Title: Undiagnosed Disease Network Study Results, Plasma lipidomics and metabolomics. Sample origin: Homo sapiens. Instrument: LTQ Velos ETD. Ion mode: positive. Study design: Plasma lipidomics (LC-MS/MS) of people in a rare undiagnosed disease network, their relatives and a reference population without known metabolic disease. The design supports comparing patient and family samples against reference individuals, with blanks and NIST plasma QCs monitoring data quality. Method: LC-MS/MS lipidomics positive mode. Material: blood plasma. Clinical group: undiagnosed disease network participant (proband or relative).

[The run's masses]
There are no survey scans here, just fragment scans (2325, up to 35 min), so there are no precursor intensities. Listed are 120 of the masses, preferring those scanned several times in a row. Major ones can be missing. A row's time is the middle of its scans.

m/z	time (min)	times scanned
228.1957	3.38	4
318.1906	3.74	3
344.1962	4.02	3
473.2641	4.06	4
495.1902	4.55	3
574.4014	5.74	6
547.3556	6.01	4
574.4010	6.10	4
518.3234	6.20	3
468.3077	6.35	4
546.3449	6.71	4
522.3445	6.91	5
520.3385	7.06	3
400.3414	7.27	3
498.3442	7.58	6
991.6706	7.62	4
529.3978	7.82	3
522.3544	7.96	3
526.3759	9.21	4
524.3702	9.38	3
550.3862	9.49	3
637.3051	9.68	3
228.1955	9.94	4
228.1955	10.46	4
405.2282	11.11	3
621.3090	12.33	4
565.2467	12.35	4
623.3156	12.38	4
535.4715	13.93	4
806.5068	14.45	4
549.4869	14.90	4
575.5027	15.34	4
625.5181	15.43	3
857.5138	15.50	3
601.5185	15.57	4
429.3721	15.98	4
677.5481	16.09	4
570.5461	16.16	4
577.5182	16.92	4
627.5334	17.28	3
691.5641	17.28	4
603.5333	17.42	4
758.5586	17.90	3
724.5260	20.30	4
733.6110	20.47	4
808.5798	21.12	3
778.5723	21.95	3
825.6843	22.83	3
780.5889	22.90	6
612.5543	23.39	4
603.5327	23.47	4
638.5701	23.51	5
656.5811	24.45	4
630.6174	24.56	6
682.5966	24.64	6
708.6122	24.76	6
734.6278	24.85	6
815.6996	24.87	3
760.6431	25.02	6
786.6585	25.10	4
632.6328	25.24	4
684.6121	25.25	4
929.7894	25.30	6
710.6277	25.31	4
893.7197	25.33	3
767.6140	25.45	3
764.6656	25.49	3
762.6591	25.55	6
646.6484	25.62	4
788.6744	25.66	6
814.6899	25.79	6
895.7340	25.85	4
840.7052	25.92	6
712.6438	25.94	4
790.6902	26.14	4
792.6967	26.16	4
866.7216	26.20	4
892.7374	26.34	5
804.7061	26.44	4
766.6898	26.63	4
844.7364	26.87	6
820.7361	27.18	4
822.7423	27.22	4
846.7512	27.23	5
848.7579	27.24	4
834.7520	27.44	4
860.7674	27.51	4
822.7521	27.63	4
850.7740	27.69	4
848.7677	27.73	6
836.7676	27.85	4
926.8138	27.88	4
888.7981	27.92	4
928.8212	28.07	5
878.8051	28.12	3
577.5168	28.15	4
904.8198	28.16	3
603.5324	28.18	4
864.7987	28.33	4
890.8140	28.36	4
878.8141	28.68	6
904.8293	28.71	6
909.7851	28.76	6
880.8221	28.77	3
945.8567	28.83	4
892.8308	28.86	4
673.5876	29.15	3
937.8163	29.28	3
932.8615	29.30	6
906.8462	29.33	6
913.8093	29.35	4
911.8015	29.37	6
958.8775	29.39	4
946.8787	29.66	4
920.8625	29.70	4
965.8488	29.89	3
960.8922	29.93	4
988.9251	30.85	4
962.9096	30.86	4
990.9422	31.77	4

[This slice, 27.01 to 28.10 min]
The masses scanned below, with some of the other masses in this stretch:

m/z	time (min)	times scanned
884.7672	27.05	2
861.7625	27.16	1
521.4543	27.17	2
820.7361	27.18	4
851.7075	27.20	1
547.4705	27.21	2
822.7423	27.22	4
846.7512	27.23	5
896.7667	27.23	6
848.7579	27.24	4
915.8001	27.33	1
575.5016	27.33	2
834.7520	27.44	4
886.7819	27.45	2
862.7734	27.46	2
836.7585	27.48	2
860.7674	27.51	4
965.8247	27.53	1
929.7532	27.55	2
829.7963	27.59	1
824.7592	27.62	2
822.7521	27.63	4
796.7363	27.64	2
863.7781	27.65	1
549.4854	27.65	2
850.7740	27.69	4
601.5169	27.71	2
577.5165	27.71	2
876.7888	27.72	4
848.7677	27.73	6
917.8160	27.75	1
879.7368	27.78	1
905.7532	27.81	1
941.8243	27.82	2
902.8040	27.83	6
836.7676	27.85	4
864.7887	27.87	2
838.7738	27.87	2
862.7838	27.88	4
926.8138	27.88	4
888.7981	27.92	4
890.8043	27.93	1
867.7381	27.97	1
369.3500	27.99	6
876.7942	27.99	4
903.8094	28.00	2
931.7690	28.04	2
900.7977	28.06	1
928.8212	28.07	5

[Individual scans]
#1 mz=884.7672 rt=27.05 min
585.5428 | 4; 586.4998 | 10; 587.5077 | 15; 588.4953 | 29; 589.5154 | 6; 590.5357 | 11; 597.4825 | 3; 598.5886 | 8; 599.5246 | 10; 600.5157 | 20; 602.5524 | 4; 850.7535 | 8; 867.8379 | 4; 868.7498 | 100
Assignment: Ion formula probably C56H102NO6+.
Assigned peaks: m/z 585.5428 C36H73O5+; m/z 590.5357 C34H72NO6+; m/z 599.5246 C36H71O6+; m/z 868.7498 C56H100O6+•

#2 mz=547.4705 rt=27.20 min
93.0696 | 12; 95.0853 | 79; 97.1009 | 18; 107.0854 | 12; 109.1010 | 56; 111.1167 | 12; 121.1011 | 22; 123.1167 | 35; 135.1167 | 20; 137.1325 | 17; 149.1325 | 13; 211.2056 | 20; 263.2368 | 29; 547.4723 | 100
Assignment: Ion formula C35H63O4+; adduct and structure open. Estimated probability 0.97. Class: Glycerolipids.
Assigned peaks: m/z 93.0696 C7H9+; m/z 95.0853 C7H11+; m/z 97.1009 C7H13+; m/z 107.0854 C8H11+; m/z 109.1010 C8H13+; m/z 111.1167 C8H15+; m/z 121.1011 C9H13+; m/z 123.1167 C9H15+; m/z 135.1167 C10H15+; m/z 137.1325 C10H17+; m/z 149.1325 C11H17+; m/z 211.2056 C14H27O+; m/z 263.2368 C18H31O+; m/z 547.4723 C35H63O4+ (precursor)

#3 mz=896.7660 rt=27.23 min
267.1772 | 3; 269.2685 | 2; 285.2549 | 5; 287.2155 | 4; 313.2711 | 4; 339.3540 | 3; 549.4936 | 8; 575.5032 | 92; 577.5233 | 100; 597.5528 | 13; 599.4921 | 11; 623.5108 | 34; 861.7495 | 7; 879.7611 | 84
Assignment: Ion formula C57H102NO6+; adduct and structure open. Estimated probability 0.95. Class: Glycerolipids.
Assigned peaks: m/z 575.5032 C37H67O4+; m/z 577.5233 C40H67NO+•; m/z 599.4921 C38H65NO4+•; m/z 623.5108 C37H69NO6+•

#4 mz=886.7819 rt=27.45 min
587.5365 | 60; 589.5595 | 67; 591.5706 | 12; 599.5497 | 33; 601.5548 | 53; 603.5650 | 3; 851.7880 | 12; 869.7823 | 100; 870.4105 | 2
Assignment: Ion formula C56H104NO6+; adduct and structure open. Estimated probability 0.92. Class: Glycerolipids.
Assigned peaks: m/z 591.5706 C39H75O3+; m/z 601.5548 C40H73O3+; m/z 869.7823 C56H103NO5+•

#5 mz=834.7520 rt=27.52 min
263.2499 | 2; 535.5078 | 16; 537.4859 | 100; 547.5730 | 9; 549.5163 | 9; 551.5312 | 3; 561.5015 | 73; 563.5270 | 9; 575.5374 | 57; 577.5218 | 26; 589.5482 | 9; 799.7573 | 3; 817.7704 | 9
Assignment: Ion formula probably C52H100NO6+.
Assigned peaks: m/z 535.5078 C35H67O3+; m/z 537.4859 C34H65O4+; m/z 575.5374 C38H71O3+

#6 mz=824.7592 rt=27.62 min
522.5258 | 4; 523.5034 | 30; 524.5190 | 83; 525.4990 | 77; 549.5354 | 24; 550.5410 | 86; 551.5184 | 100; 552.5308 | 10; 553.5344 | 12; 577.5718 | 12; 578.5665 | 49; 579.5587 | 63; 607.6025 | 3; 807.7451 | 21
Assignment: Ion formula probably C51H100NO6+. What was isolated is the M+2 isotope of that ion.

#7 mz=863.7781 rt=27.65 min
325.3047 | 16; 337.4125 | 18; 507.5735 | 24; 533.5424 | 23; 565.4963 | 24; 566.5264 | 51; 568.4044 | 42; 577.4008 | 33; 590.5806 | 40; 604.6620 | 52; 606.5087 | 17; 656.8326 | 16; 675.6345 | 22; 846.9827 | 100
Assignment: Ion formula probably C53H103N2O6+. This ion alone may not settle the call.

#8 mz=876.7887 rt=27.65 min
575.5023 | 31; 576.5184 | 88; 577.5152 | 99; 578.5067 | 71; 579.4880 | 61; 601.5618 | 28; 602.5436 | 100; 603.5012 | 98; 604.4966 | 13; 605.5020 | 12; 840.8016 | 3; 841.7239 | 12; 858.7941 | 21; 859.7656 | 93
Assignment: Ion formula probably C55H104NO6+. What was isolated is the M+2 isotope of that ion.

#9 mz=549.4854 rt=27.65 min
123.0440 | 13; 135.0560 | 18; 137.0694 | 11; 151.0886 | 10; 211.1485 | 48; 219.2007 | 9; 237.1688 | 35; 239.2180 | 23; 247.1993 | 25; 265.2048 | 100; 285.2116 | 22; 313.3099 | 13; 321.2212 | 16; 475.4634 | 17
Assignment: Ion formula C35H65O4+; adduct and structure open. A better scan would help confirm this. Much of the strong signal is not assigned to this ion.

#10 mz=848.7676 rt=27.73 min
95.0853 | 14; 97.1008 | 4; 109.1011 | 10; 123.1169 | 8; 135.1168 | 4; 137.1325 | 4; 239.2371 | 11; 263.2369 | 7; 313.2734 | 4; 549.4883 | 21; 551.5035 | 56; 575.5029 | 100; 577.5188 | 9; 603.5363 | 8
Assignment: Level 3: TG 50:2 | C53H98O6 | [M+NH4]+.
Assigned peaks: m/z 95.0853 C7H11+; m/z 109.1011 C8H13+; m/z 123.1169 C9H15+; m/z 135.1168 C10H15+; m/z 137.1325 C10H17+; m/z 239.2371 C16H31O+; m/z 263.2369 C18H31O+; m/z 313.2734 C19H37O3+; m/z 549.4883 C35H65O4+; m/z 551.5035 C35H67O4+; m/z 575.5029 C37H67O4+; m/z 577.5188 C37H69O4+; m/z 603.5363 C39H71O4+

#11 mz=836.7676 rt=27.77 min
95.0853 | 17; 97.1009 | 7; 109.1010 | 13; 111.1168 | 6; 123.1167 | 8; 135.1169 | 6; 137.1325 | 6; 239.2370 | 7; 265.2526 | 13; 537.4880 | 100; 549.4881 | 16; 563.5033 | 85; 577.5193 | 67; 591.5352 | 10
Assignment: [M+NH4]+ of TG 49:1, C52H98O6 (rule-based lipid annotation).
Assigned peaks: m/z 95.0853 C7H11+; m/z 97.1009 C7H13+; m/z 109.1010 C8H13+; m/z 111.1168 C8H15+; m/z 123.1167 C9H15+; m/z 135.1169 C10H15+; m/z 137.1325 C10H17+; m/z 239.2370 C16H31O+; m/z 265.2526 C18H33O+; m/z 537.4880 C34H65O4+; m/z 549.4881 C35H65O4+; m/z 563.5033 C36H67O4+; m/z 577.5193 C37H69O4+; m/z 591.5352 C38H71O4+

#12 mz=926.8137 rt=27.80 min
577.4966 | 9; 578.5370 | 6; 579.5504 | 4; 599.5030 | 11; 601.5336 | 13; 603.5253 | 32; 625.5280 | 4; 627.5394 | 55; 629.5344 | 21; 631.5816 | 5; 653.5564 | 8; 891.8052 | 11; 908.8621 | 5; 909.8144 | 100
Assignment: Ion formula C59H108NO6+; adduct and structure open. Estimated probability 1.00. Class: Glycerolipids.
Assigned peaks: m/z 579.5504 C41H71O+; m/z 599.5030 C39H67O4+; m/z 629.5344 C40H71NO4+•; m/z 891.8052 C59H105NO4+•; m/z 909.8144 C59H107NO5+•

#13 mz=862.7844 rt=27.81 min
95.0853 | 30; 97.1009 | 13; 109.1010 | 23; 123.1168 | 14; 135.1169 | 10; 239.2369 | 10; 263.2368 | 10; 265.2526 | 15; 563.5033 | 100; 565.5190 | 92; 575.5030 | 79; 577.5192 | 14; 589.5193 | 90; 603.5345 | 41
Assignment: triacylglycerol; TG 51:2; C54H100O6; [M+NH4]+.
Assigned peaks: m/z 95.0853 C7H11+; m/z 97.1009 C7H13+; m/z 109.1010 C8H13+; m/z 123.1168 C9H15+; m/z 135.1169 C10H15+; m/z 239.2369 C16H31O+; m/z 263.2368 C18H31O+; m/z 265.2526 C18H33O+; m/z 563.5033 C36H67O4+; m/z 565.5190 C36H69O4+; m/z 575.5030 C37H67O4+; m/z 577.5192 C37H69O4+; m/z 589.5193 C38H69O4+; m/z 603.5345 C39H71O4+

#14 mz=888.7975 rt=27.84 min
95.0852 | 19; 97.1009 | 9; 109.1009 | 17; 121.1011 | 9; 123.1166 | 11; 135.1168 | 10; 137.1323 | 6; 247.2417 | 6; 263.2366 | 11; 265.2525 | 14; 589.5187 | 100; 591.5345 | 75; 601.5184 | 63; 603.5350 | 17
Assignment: Lipid: TG 53:3 (C56H102O6, [M+NH4]+).
Assigned peaks: m/z 95.0852 C7H11+; m/z 97.1009 C7H13+; m/z 109.1009 C8H13+; m/z 121.1011 C9H13+; m/z 123.1166 C9H15+; m/z 135.1168 C10H15+; m/z 137.1323 C10H17+; m/z 247.2417 C18H31+; m/z 263.2366 C18H31O+; m/z 265.2525 C18H33O+; m/z 589.5187 C38H69O4+; m/z 591.5345 C38H71O4+; m/z 601.5184 C39H69O4+; m/z 603.5350 C39H71O4+

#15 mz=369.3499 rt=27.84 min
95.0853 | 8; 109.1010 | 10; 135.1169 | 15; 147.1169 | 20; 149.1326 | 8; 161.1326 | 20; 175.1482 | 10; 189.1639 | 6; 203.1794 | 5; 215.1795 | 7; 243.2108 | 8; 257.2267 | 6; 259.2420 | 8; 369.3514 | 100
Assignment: Ion formula C27H45+; adduct and structure open. Estimated probability 1.00. Class: Steroids and steroid derivatives.
Assigned peaks: m/z 95.0853 C7H11+; m/z 109.1010 C8H13+; m/z 135.1169 C10H15+; m/z 147.1169 C11H15+; m/z 149.1326 C11H17+; m/z 161.1326 C12H17+; m/z 175.1482 C13H19+; m/z 189.1639 C14H21+; m/z 203.1794 C15H23+; m/z 215.1795 C16H23+; m/z 243.2108 C18H27+; m/z 257.2267 C19H29+; m/z 259.2420 C19H31+; m/z 369.3514 C27H45+ (precursor)

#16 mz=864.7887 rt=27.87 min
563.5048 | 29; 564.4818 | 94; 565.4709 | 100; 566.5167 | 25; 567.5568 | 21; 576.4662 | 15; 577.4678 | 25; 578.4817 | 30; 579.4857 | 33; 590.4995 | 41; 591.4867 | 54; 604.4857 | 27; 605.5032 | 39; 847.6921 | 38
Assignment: Ion formula probably C54H104NO6+. What was isolated is the M+2 isotope of that ion. Estimated probability 0.82.

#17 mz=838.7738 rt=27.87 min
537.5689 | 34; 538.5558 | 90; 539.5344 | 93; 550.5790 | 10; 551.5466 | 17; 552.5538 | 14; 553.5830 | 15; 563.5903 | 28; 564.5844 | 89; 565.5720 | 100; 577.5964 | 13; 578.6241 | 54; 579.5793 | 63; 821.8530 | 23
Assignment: Ion formula probably C52H102NO6+. What was isolated is the M+2 isotope of that ion.

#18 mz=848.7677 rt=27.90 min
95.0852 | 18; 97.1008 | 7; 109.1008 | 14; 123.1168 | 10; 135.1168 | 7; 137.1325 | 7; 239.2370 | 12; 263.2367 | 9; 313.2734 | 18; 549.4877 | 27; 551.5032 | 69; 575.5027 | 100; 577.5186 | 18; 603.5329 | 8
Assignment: Level 3: TG 50:2 | C53H98O6 | [M+NH4]+.
Assigned peaks: m/z 95.0852 C7H11+; m/z 97.1008 C7H13+; m/z 109.1008 C8H13+; m/z 123.1168 C9H15+; m/z 135.1168 C10H15+; m/z 137.1325 C10H17+; m/z 239.2370 C16H31O+; m/z 263.2367 C18H31O+; m/z 313.2734 C19H37O3+; m/z 549.4877 C35H65O4+; m/z 551.5032 C35H67O4+; m/z 575.5027 C37H67O4+; m/z 577.5186 C37H69O4+; m/z 603.5329 C39H71O4+

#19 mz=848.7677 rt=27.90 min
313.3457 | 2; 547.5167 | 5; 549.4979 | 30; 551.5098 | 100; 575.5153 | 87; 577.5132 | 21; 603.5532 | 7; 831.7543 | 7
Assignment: Ion formula C53H102NO6+; adduct and structure open.

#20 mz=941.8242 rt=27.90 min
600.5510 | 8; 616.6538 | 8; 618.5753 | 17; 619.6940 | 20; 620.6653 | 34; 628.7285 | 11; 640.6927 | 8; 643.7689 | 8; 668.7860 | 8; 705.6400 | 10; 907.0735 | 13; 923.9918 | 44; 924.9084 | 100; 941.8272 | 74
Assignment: Ion formula C59H109N2O6+; adduct and structure open. This ion alone may not settle the call.

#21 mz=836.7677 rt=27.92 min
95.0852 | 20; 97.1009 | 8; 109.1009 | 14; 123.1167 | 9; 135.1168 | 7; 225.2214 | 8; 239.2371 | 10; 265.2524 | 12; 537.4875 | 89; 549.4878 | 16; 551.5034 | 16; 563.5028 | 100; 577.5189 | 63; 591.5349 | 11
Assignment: Lipid: TG 49:1 (C52H98O6, [M+NH4]+).
Assigned peaks: m/z 95.0852 C7H11+; m/z 97.1009 C7H13+; m/z 109.1009 C8H13+; m/z 123.1167 C9H15+; m/z 135.1168 C10H15+; m/z 225.2214 C15H29O+; m/z 239.2371 C16H31O+; m/z 265.2524 C18H33O+; m/z 537.4875 C34H65O4+; m/z 549.4878 C35H65O4+; m/z 551.5034 C35H67O4+; m/z 563.5028 C36H67O4+; m/z 577.5189 C37H69O4+; m/z 591.5349 C38H71O4+

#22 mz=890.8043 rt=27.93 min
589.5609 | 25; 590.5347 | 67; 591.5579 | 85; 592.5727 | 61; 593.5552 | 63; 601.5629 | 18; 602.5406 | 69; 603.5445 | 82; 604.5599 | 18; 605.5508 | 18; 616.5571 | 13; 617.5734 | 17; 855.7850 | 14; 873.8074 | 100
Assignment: Ion formula C56H106NO6+; adduct and structure open. What was isolated is the M+2 isotope of that ion.

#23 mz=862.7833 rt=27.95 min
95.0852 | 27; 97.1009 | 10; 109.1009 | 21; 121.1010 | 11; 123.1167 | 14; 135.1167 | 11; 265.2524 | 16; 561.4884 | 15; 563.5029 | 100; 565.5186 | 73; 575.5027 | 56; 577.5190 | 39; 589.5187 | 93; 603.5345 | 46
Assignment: Level 3: TG 51:2 | C54H100O6 | [M+NH4]+.
Assigned peaks: m/z 95.0852 C7H11+; m/z 97.1009 C7H13+; m/z 109.1009 C8H13+; m/z 121.1010 C9H13+; m/z 123.1167 C9H15+; m/z 135.1167 C10H15+; m/z 265.2524 C18H33O+; m/z 561.4884 C36H65O4+; m/z 563.5029 C36H67O4+; m/z 565.5186 C36H69O4+; m/z 575.5027 C37H67O4+; m/z 577.5190 C37H69O4+; m/z 589.5187 C38H69O4+; m/z 603.5345 C39H71O4+

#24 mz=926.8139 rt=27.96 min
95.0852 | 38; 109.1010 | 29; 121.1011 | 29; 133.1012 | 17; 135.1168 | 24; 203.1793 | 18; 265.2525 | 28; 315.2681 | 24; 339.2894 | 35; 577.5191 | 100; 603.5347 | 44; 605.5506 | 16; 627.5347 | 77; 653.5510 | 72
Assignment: Level 3: TG 56:5 | C59H104O6 | [M+NH4]+.
Assigned peaks: m/z 95.0852 C7H11+; m/z 109.1010 C8H13+; m/z 121.1011 C9H13+; m/z 133.1012 C10H13+; m/z 135.1168 C10H15+; m/z 203.1793 C15H23+; m/z 265.2525 C18H33O+; m/z 315.2681 C22H35O+; m/z 339.2894 C21H39O3+; m/z 577.5191 C37H69O4+; m/z 603.5347 C39H71O4+; m/z 605.5506 C39H73O4+; m/z 627.5347 C41H71O4+; m/z 653.5510 C43H73O4+

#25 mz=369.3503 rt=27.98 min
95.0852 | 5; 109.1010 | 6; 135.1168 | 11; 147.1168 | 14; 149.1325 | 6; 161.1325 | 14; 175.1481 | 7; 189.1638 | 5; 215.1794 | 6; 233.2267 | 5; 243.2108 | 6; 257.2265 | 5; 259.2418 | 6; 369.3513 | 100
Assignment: Ion formula C27H45+; adduct and structure open. Estimated probability 1.00. Class: Steroids and steroid derivatives.
Assigned peaks: m/z 95.0852 C7H11+; m/z 109.1010 C8H13+; m/z 135.1168 C10H15+; m/z 147.1168 C11H15+; m/z 149.1325 C11H17+; m/z 161.1325 C12H17+; m/z 175.1481 C13H19+; m/z 189.1638 C14H21+; m/z 215.1794 C16H23+; m/z 233.2267 C17H29+; m/z 243.2108 C18H27+; m/z 257.2265 C19H29+; m/z 259.2418 C19H31+; m/z 369.3513 C27H45+ (precursor)

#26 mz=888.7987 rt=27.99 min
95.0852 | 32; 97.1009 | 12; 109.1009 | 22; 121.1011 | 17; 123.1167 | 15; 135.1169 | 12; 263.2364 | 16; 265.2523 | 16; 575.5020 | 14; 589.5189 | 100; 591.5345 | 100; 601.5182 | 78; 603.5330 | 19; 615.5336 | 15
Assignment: Lipid: TG 53:3 (C56H102O6, [M+NH4]+).
Assigned peaks: m/z 95.0852 C7H11+; m/z 97.1009 C7H13+; m/z 109.1009 C8H13+; m/z 121.1011 C9H13+; m/z 123.1167 C9H15+; m/z 135.1169 C10H15+; m/z 263.2364 C18H31O+; m/z 265.2523 C18H33O+; m/z 575.5020 C37H67O4+; m/z 589.5189 C38H69O4+; m/z 591.5345 C38H71O4+; m/z 601.5182 C39H69O4+; m/z 603.5330 C39H71O4+; m/z 615.5336 C40H71O4+

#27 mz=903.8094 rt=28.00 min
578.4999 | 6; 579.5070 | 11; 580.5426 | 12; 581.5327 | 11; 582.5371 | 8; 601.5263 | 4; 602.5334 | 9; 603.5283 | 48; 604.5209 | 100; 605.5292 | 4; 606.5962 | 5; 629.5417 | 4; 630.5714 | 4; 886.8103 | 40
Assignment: Ion formula probably C56H107N2O6+. Estimated probability 0.89.
Assigned peaks: m/z 579.5070 C35H67N2O4+; m/z 602.5334 C35H72NO6+; m/z 603.5283 C34H71N2O6+; m/z 886.8103 C56H106N2O5+•

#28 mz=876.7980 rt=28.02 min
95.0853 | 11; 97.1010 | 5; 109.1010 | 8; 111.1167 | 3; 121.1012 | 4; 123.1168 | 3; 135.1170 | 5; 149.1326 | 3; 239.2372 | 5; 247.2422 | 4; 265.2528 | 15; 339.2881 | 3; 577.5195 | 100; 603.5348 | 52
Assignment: Level 3: TG 52:2 | C55H102O6 | [M+NH4]+. Sum composition; the individual chains are not resolved.
Assigned peaks: m/z 95.0853 C7H11+; m/z 97.1010 C7H13+; m/z 109.1010 C8H13+; m/z 121.1012 C9H13+; m/z 135.1170 C10H15+; m/z 239.2372 C16H31O+; m/z 247.2422 C18H31+; m/z 265.2528 C18H33O+; m/z 577.5195 C37H69O4+; m/z 603.5348 C39H71O4+

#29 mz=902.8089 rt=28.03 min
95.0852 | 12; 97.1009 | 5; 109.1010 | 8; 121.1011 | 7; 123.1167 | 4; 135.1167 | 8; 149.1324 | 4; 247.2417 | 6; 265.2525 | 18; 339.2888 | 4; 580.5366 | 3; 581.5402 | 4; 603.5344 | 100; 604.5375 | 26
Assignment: C57H108NO6+; most likely C57H104O6 as [M+NH4]+. No structure assigned. Estimated probability 0.97. Class: Glycerolipids.
Assigned peaks: m/z 95.0852 C7H11+; m/z 97.1009 C7H13+; m/z 109.1010 C8H13+; m/z 121.1011 C9H13+; m/z 123.1167 C9H15+; m/z 135.1167 C10H15+; m/z 149.1324 C11H17+; m/z 247.2417 C18H31+; m/z 265.2525 C18H33O+; m/z 339.2888 C21H39O3+; m/z 603.5344 C39H71O4+

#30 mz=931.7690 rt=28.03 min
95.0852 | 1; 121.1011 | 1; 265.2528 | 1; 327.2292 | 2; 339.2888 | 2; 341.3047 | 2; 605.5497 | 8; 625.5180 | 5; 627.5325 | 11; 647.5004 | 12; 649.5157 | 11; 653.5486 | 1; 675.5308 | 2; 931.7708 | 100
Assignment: C59H104NaO6+; most likely C59H104O6 as [M+Na]+. No structure assigned. Estimated probability 0.99. Class: Glycerolipids.
Assigned peaks: m/z 95.0852 C7H11+; m/z 121.1011 C9H13+; m/z 265.2528 C18H33O+; m/z 327.2292 C20H32NaO2+; m/z 339.2888 C21H39O3+; m/z 341.3047 C21H41O3+; m/z 647.5004 C41H68NaO4+; m/z 675.5308 C43H72NaO4+; m/z 931.7708 C59H104NaO6+ (precursor)

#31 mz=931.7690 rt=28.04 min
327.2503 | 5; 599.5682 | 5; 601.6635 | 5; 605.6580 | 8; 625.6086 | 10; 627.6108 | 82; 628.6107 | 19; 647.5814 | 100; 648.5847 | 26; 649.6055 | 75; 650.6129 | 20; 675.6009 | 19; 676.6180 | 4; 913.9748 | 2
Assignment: Ion formula C59H104NaO6+; adduct and structure open. A better scan would help confirm this.

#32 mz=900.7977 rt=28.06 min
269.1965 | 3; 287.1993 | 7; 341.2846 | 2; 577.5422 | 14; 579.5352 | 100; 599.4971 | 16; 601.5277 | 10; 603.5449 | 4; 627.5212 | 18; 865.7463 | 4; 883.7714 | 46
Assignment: Ion formula probably C57H106NO6+.
Assigned peaks: m/z 287.1993 C19H27O2+; m/z 579.5352 C37H71O4+; m/z 627.5212 C40H69NO4+•; m/z 883.7714 C57H103O6+ loss of NH3

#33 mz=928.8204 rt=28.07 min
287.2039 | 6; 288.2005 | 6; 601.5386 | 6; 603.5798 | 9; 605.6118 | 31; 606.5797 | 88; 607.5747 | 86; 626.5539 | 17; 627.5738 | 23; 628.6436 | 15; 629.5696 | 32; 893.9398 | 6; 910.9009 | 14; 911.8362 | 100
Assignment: Ion formula probably C59H108NO6+. What was isolated is the M+2 isotope of that ion.

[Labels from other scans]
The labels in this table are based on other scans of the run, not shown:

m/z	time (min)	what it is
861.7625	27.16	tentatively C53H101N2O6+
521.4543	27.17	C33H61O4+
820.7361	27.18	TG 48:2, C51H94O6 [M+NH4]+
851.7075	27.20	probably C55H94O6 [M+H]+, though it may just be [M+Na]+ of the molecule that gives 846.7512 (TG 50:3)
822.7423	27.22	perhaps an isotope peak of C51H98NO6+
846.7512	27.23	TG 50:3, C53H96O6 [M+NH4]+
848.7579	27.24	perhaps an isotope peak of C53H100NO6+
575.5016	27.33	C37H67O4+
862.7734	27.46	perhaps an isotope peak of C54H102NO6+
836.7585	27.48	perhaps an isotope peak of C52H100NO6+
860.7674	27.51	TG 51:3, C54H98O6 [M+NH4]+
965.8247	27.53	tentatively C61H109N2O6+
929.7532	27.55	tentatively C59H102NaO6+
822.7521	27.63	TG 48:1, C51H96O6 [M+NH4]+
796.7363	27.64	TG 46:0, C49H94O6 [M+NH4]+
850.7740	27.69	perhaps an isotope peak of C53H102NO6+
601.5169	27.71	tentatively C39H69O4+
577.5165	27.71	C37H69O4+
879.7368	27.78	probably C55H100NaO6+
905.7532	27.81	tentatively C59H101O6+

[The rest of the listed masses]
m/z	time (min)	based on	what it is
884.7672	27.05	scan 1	tentatively C56H102NO6+
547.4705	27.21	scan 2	C35H63O4+
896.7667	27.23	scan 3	C57H102NO6+
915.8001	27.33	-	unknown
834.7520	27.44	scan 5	tentatively C52H100NO6+
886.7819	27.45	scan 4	C56H104NO6+
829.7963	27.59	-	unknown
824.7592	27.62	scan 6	perhaps an isotope peak of C51H100NO6+
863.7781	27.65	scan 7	tentatively C53H103N2O6+
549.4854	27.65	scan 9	probably C35H65O4+ (the spectrum may be mixed)
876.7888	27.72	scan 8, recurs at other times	perhaps an isotope peak of C55H104NO6+ (perhaps background, or a peak's tail)
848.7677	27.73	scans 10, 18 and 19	TG 50:2, C53H98O6 [M+NH4]+
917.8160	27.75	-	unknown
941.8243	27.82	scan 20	probably C59H109N2O6+
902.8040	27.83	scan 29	probably C57H104O6 [M+NH4]+
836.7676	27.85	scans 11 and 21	TG 49:1, C52H98O6 [M+NH4]+
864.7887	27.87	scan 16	perhaps an isotope peak of C54H104NO6+
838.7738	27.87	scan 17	perhaps an isotope peak of C52H102NO6+
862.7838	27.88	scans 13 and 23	TG 51:2, C54H100O6 [M+NH4]+
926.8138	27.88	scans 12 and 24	TG 56:5, C59H104O6 [M+NH4]+
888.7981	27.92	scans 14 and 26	TG 53:3, C56H102O6 [M+NH4]+
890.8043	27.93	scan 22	perhaps an isotope peak of C56H106NO6+
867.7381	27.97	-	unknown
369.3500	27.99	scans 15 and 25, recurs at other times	C27H45+ (perhaps background, or a peak's tail)
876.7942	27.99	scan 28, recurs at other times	TG 52:2, C55H102O6 [M+NH4]+ (perhaps background, or a peak's tail)
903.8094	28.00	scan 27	tentatively C56H107N2O6+
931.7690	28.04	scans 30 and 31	probably C59H104O6 [M+Na]+
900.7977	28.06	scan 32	tentatively C57H106NO6+
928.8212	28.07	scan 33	perhaps an isotope peak of C59H108NO6+